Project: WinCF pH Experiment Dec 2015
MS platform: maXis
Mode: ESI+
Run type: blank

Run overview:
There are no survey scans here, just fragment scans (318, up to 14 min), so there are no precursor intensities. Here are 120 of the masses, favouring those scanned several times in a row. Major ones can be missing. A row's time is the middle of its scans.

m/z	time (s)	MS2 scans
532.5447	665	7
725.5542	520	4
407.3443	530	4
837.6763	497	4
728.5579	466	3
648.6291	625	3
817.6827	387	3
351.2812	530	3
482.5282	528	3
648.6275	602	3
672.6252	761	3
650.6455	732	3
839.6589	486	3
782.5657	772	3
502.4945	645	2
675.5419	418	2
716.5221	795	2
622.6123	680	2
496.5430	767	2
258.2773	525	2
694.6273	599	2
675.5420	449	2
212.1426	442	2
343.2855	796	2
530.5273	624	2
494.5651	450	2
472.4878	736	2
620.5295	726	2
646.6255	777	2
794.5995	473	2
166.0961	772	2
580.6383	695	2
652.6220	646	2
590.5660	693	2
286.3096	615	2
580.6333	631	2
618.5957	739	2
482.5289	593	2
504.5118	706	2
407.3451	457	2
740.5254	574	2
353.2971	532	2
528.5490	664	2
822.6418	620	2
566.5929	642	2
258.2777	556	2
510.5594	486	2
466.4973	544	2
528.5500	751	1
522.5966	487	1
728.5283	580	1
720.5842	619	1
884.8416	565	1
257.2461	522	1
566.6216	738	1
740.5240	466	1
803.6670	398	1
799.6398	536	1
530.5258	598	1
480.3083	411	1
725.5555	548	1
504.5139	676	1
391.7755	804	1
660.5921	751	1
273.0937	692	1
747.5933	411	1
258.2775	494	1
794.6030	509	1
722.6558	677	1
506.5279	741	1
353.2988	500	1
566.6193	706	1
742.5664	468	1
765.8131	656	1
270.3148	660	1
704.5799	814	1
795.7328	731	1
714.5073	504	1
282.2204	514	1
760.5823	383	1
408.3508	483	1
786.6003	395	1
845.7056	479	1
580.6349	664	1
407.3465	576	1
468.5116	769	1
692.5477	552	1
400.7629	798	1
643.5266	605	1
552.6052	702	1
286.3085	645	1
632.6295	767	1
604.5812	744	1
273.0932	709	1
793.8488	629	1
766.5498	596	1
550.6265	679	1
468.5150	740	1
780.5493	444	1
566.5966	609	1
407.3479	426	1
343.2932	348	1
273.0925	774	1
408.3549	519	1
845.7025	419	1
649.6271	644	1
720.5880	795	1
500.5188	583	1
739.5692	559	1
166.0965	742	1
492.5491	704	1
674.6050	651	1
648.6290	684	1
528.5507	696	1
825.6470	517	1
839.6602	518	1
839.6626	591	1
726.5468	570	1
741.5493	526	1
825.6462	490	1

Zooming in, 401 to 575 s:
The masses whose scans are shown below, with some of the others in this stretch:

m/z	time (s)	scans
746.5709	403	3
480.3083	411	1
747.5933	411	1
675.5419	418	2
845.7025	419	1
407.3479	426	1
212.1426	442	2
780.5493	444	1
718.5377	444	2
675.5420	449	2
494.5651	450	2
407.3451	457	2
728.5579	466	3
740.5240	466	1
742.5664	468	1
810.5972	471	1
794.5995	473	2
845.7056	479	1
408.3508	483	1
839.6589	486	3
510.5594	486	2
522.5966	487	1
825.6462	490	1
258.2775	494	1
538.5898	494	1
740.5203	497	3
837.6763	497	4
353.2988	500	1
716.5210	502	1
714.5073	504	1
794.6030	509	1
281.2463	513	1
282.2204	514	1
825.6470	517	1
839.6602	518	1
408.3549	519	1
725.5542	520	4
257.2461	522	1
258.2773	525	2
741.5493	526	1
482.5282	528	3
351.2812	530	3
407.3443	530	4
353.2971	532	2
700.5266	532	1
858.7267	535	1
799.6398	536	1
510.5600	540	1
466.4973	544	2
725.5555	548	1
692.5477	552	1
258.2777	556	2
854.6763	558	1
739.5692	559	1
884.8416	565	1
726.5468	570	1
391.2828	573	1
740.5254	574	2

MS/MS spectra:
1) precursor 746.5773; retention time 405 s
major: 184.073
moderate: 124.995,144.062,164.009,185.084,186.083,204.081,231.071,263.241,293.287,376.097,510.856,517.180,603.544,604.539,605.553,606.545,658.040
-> Best ion formula, uncertain: C40H81N3O7P+. (p = 0.58).
Annotated peaks:
- m/z 204.081 C15H10N+

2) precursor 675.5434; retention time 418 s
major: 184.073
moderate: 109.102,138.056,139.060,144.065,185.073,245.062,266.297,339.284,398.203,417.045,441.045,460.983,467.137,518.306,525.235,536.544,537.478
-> [M+H]+ of SM 32:1;O2, C37H75N2O6P (rule-based lipid annotation).
Annotated peaks:
- m/z 144.065 C6H10NO3+

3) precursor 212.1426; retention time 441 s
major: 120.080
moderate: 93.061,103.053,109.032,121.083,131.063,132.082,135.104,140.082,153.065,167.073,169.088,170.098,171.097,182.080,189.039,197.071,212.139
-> Ion C15H18N+, likely [M+H]+ of C15H17N; structure open. (p = 0.81).
Annotated peaks:
- m/z 103.053 C8H7+ (C7H11N lost)
- m/z 120.080 C8H10N+ (C7H8 lost)
- m/z 169.088 C12H11N+•
Candidates for C15H17N [M+H]+, with the chance of each:
- N-phenyl-4-propan-2-ylaniline, CC(C)c1ccc(Nc2ccccc2)cc1 35%
- something else 65%

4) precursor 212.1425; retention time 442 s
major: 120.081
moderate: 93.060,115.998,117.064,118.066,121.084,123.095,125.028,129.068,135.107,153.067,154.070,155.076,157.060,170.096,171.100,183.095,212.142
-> Ion C15H18N+, likely [M+H]+ of C15H17N; structure open. (p = 0.94).
Annotated peaks:
- m/z 120.081 C8H10N+ (C7H8 lost)
- m/z 170.096 C12H12N+ (C3H6 lost)
- m/z 212.142 C15H18N+ precursor
Candidates for C15H17N [M+H]+, with the chance of each:
- N-phenyl-4-propan-2-ylaniline, CC(C)c1ccc(Nc2ccccc2)cc1 20%
- something else 80%

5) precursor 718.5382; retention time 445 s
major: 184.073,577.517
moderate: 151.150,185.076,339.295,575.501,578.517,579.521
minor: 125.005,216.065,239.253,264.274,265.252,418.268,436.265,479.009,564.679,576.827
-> Composition C39H77NO8P+; not identified further. (p = 1.00). Likely class: Glycerophospholipids.
Annotated peaks:
- m/z 216.065 C12H10NO3+
- m/z 265.252 C18H33O+
- m/z 418.268 C21H41NO5P+
- m/z 575.501 C37H67O4+
- m/z 577.517 C37H69O4+ (C2H8NO4P lost)

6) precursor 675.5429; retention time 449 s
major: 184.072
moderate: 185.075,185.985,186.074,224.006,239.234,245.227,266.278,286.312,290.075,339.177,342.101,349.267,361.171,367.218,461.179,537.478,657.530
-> [M+H]+ of SM 32:1;O2, C37H75N2O6P (rule-based lipid annotation). Sum composition; the individual chains are not resolved.
Annotated peaks:
- m/z 245.227 C18H29+
- m/z 657.530 C37H74N2O5P+ (H2O lost)

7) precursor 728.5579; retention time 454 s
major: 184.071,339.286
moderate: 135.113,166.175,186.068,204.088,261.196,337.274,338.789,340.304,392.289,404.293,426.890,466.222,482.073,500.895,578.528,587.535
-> Best ion formula, uncertain: C41H79NO7P+. (p = 0.86). Likely class: Glycerophospholipids. A better scan would help confirm this.
Annotated peaks:
- m/z 337.274 C21H37O3+
- m/z 339.286 C21H39O3+
- m/z 392.289 C20H43NO4P+
- m/z 404.293 C21H43NO4P+
- m/z 587.535 C39H71O3+ (C2H8NO4P lost)

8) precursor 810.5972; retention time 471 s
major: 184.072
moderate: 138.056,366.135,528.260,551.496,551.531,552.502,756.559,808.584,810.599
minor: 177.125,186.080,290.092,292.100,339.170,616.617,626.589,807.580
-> phosphatidylcholine; PC 38:4; C46H84NO8P; [M+H]+.
Annotated peaks:
- m/z 290.092 C15H17NO3P+
- m/z 339.170 C18H28O4P+
- m/z 366.135 C22H23O3P+•
- m/z 810.599 C46H85NO8P+ precursor

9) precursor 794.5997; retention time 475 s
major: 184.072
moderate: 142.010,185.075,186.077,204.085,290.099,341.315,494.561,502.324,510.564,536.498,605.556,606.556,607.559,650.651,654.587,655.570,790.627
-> [M+H]+ of PC O-38:5, C46H84NO7P (rule-based lipid annotation).
Annotated peaks:
- m/z 494.561 C34H72N+
- m/z 502.324 C26H49NO6P+
- m/z 536.498 C34H66NO3+

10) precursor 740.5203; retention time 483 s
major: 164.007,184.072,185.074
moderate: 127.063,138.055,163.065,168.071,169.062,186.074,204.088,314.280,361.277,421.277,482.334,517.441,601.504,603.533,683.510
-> Best ion formula, uncertain: C41H75NO8P+.

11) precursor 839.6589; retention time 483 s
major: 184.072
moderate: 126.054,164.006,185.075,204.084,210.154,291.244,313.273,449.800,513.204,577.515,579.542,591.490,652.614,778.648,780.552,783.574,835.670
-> Likely the lipid PC O-40:5 (C48H88NO7P, [M+NH4]+). (p = 0.75).
Annotated peaks:
- m/z 126.054 C6H8NO2+
- m/z 313.273 C19H37O3+
- m/z 579.542 C36H71N2O3+

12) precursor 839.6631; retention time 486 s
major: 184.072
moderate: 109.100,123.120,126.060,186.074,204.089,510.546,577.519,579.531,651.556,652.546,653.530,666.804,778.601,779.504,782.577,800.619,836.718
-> Tentatively the lipid PC O-40:5 (C48H88NO7P, [M+NH4]+). A better scan would help confirm this. (p = 0.69).
Annotated peaks:
- m/z 109.100 C8H13+
- m/z 579.531 C37H71O4+

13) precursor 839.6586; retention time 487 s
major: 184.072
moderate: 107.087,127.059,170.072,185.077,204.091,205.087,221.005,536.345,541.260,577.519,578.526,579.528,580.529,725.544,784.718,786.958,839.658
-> Best ion formula, uncertain: C48H92N2O7P+. (p = 0.75).
Annotated peaks:
- m/z 578.526 C33H73NO4P+
- m/z 580.529 C36H70NO4+
- m/z 725.544 C42H78O7P+ (C6H14N2 lost)
- m/z 839.658 C48H92N2O7P+ precursor

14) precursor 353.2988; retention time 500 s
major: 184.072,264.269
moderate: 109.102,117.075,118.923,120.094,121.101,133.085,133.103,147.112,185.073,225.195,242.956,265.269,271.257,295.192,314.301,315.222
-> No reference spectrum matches. No formula scored well. Low-mass fragments fit 147.112 C6H15N2O2+, 121.101 C9H13+.

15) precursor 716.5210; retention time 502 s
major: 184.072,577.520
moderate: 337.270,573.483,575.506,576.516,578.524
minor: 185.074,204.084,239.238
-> Best ion formula, uncertain: C39H75NO8P+. (p = 0.82). Likely class: Glycerophospholipids.
Annotated peaks:
- m/z 337.270 C21H37O3+
- m/z 573.483 C37H65O4+
- m/z 577.520 C37H69O4+ (C2H6NO4P lost)

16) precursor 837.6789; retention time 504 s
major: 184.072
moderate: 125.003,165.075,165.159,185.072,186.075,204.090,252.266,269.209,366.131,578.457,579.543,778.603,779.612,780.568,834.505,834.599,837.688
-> Ion C49H94N2O6P+, likely [M+H]+ of C49H93N2O6P; structure open. (p = 0.75). Likely class: Sphingolipids.
Annotated peaks:
- m/z 269.209 C16H29O3+
- m/z 579.543 C36H71N2O3+
- m/z 778.603 C46H85NO6P+ (C3H9N lost)
- m/z 837.688 C49H94N2O6P+ precursor

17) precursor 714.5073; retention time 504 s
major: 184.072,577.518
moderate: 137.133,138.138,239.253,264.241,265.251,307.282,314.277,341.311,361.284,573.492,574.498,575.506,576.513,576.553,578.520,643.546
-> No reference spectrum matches. No formula scored well. Mass differences fit C2H8NO4P to 573.492. Low-mass fragments fit 137.133 C10H17+.

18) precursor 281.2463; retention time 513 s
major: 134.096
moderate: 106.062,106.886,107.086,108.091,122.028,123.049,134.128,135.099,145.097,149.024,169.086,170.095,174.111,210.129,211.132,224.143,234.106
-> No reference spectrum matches. No formula scored well. Low-mass fragments fit 107.086 C8H11+.

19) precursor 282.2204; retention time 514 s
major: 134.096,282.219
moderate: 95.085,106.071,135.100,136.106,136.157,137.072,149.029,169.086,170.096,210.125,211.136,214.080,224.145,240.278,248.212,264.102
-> Ion C20H28N+, likely [M+H]+ of C20H27N; structure open. (p = 0.97). Likely class: Benzene and substituted derivatives.
Annotated peaks:
- m/z 95.085 C7H11+ (C13H17N lost)
- m/z 134.096 C9H12N+ (C11H16 lost)
- m/z 170.096 C12H12N+ (C8H16 lost)
- m/z 211.136 C15H17N+•
- m/z 282.219 C20H28N+ precursor
Candidates for C20H27N [M+H]+, with the chance of each:
- DBDPA, CC(C)(C)c1ccc(Nc2ccc(C(C)(C)C)cc2)cc1 21%
- N-phenyl-4-(2,4,4-trimethylpentan-2-yl)aniline, CC(C)(C)CC(C)(C)c1ccc(Nc2ccccc2)cc1 17%
- something else 62%

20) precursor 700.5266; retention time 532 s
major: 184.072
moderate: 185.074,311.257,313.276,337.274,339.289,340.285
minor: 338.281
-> Best ion formula, uncertain: C39H75NO7P+. (p = 0.63). Likely class: Glycerophospholipids.
Annotated peaks:
- m/z 311.257 C19H35O3+
- m/z 337.274 C21H37O3+
- m/z 339.289 C21H39O3+
- m/z 340.285 C20H38NO3+

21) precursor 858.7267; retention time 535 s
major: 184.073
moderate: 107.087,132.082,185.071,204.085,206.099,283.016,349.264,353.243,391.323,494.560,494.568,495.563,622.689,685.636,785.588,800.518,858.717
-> ether phosphatidylcholine; PC O-42:1; C50H100NO7P; [M+H]+.
Annotated peaks:
- m/z 353.243 C17H38O5P+
- m/z 494.560 C34H72N+

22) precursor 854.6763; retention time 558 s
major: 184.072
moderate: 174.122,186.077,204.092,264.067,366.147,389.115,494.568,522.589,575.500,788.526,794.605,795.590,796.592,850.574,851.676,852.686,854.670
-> Best ion formula, uncertain: C49H94N2O7P+.

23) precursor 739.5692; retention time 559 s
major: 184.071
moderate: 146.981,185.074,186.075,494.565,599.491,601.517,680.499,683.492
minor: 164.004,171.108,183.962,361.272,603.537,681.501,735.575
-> Ion C42H80N2O6P+, likely [M+H]+ of C42H79N2O6P; structure open. (p = 0.82).
Annotated peaks:
- m/z 361.272 C23H37O3+
- m/z 494.565 C34H72N+
- m/z 680.499 C39H71NO6P+ (C3H9N lost)

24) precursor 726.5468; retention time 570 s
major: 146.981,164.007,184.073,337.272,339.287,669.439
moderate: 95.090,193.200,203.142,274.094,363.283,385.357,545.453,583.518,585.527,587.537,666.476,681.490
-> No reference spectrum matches. No formula scored well. Mass differences fit C2H7N to 681.490, C2H8NO4P to 585.527.

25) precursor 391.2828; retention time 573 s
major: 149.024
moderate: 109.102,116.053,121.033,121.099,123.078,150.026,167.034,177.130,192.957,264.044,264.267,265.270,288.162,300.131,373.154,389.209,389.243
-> Ion C24H39O4+, likely [M+H]+ of C24H38O4; structure open. (p = 0.90). Likely class: Benzene and substituted derivatives.
Annotated peaks:
- m/z 149.024 C8H5O3+
- m/z 167.034 C8H7O4+

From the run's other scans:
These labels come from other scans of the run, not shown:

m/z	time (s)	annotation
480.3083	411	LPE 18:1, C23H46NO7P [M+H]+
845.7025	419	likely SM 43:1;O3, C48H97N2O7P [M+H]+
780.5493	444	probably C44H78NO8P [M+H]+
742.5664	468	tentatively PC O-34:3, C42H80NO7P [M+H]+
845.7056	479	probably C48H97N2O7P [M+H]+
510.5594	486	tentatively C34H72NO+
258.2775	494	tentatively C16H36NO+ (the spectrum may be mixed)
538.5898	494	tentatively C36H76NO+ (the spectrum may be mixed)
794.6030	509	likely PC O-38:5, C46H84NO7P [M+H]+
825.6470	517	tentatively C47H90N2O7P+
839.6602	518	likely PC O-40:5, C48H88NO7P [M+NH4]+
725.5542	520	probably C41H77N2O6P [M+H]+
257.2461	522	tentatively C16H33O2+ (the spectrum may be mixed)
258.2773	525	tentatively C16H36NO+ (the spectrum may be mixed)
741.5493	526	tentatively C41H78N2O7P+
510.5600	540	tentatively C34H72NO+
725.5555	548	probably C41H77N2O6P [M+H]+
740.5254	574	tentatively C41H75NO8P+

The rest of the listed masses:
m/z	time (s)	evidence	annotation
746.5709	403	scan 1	tentatively C40H81N3O7P+
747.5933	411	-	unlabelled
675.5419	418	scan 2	SM 32:1;O2, C37H75N2O6P [M+H]+
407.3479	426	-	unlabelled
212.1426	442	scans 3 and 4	probably C15H17N [M+H]+
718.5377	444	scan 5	C39H77NO8P+
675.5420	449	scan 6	SM 32:1;O2, C37H75N2O6P [M+H]+
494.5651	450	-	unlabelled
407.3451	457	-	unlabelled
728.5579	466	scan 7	tentatively C41H79NO7P+
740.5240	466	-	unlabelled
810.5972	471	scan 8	PC 38:4, C46H84NO8P [M+H]+
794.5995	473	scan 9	PC O-38:5, C46H84NO7P [M+H]+
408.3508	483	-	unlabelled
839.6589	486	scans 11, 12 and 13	likely PC O-40:5, C48H88NO7P [M+NH4]+
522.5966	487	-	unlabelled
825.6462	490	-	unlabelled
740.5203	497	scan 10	tentatively C41H75NO8P+
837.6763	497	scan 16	probably C49H93N2O6P [M+H]+
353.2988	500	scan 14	unlabelled
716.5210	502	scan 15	tentatively C39H75NO8P+
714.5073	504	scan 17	unlabelled
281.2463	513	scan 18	unlabelled
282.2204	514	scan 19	probably C20H27N [M+H]+
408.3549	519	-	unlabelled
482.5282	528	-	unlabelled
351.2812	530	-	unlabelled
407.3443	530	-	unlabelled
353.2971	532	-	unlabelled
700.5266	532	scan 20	tentatively C39H75NO7P+
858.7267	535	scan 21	PC O-42:1, C50H100NO7P [M+H]+
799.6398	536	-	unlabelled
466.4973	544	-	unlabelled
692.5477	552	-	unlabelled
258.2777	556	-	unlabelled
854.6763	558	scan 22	perhaps an isotope peak of C49H94N2O7P+
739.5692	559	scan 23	probably C42H79N2O6P [M+H]+
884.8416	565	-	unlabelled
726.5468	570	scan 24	unlabelled
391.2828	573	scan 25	probably C24H38O4 [M+H]+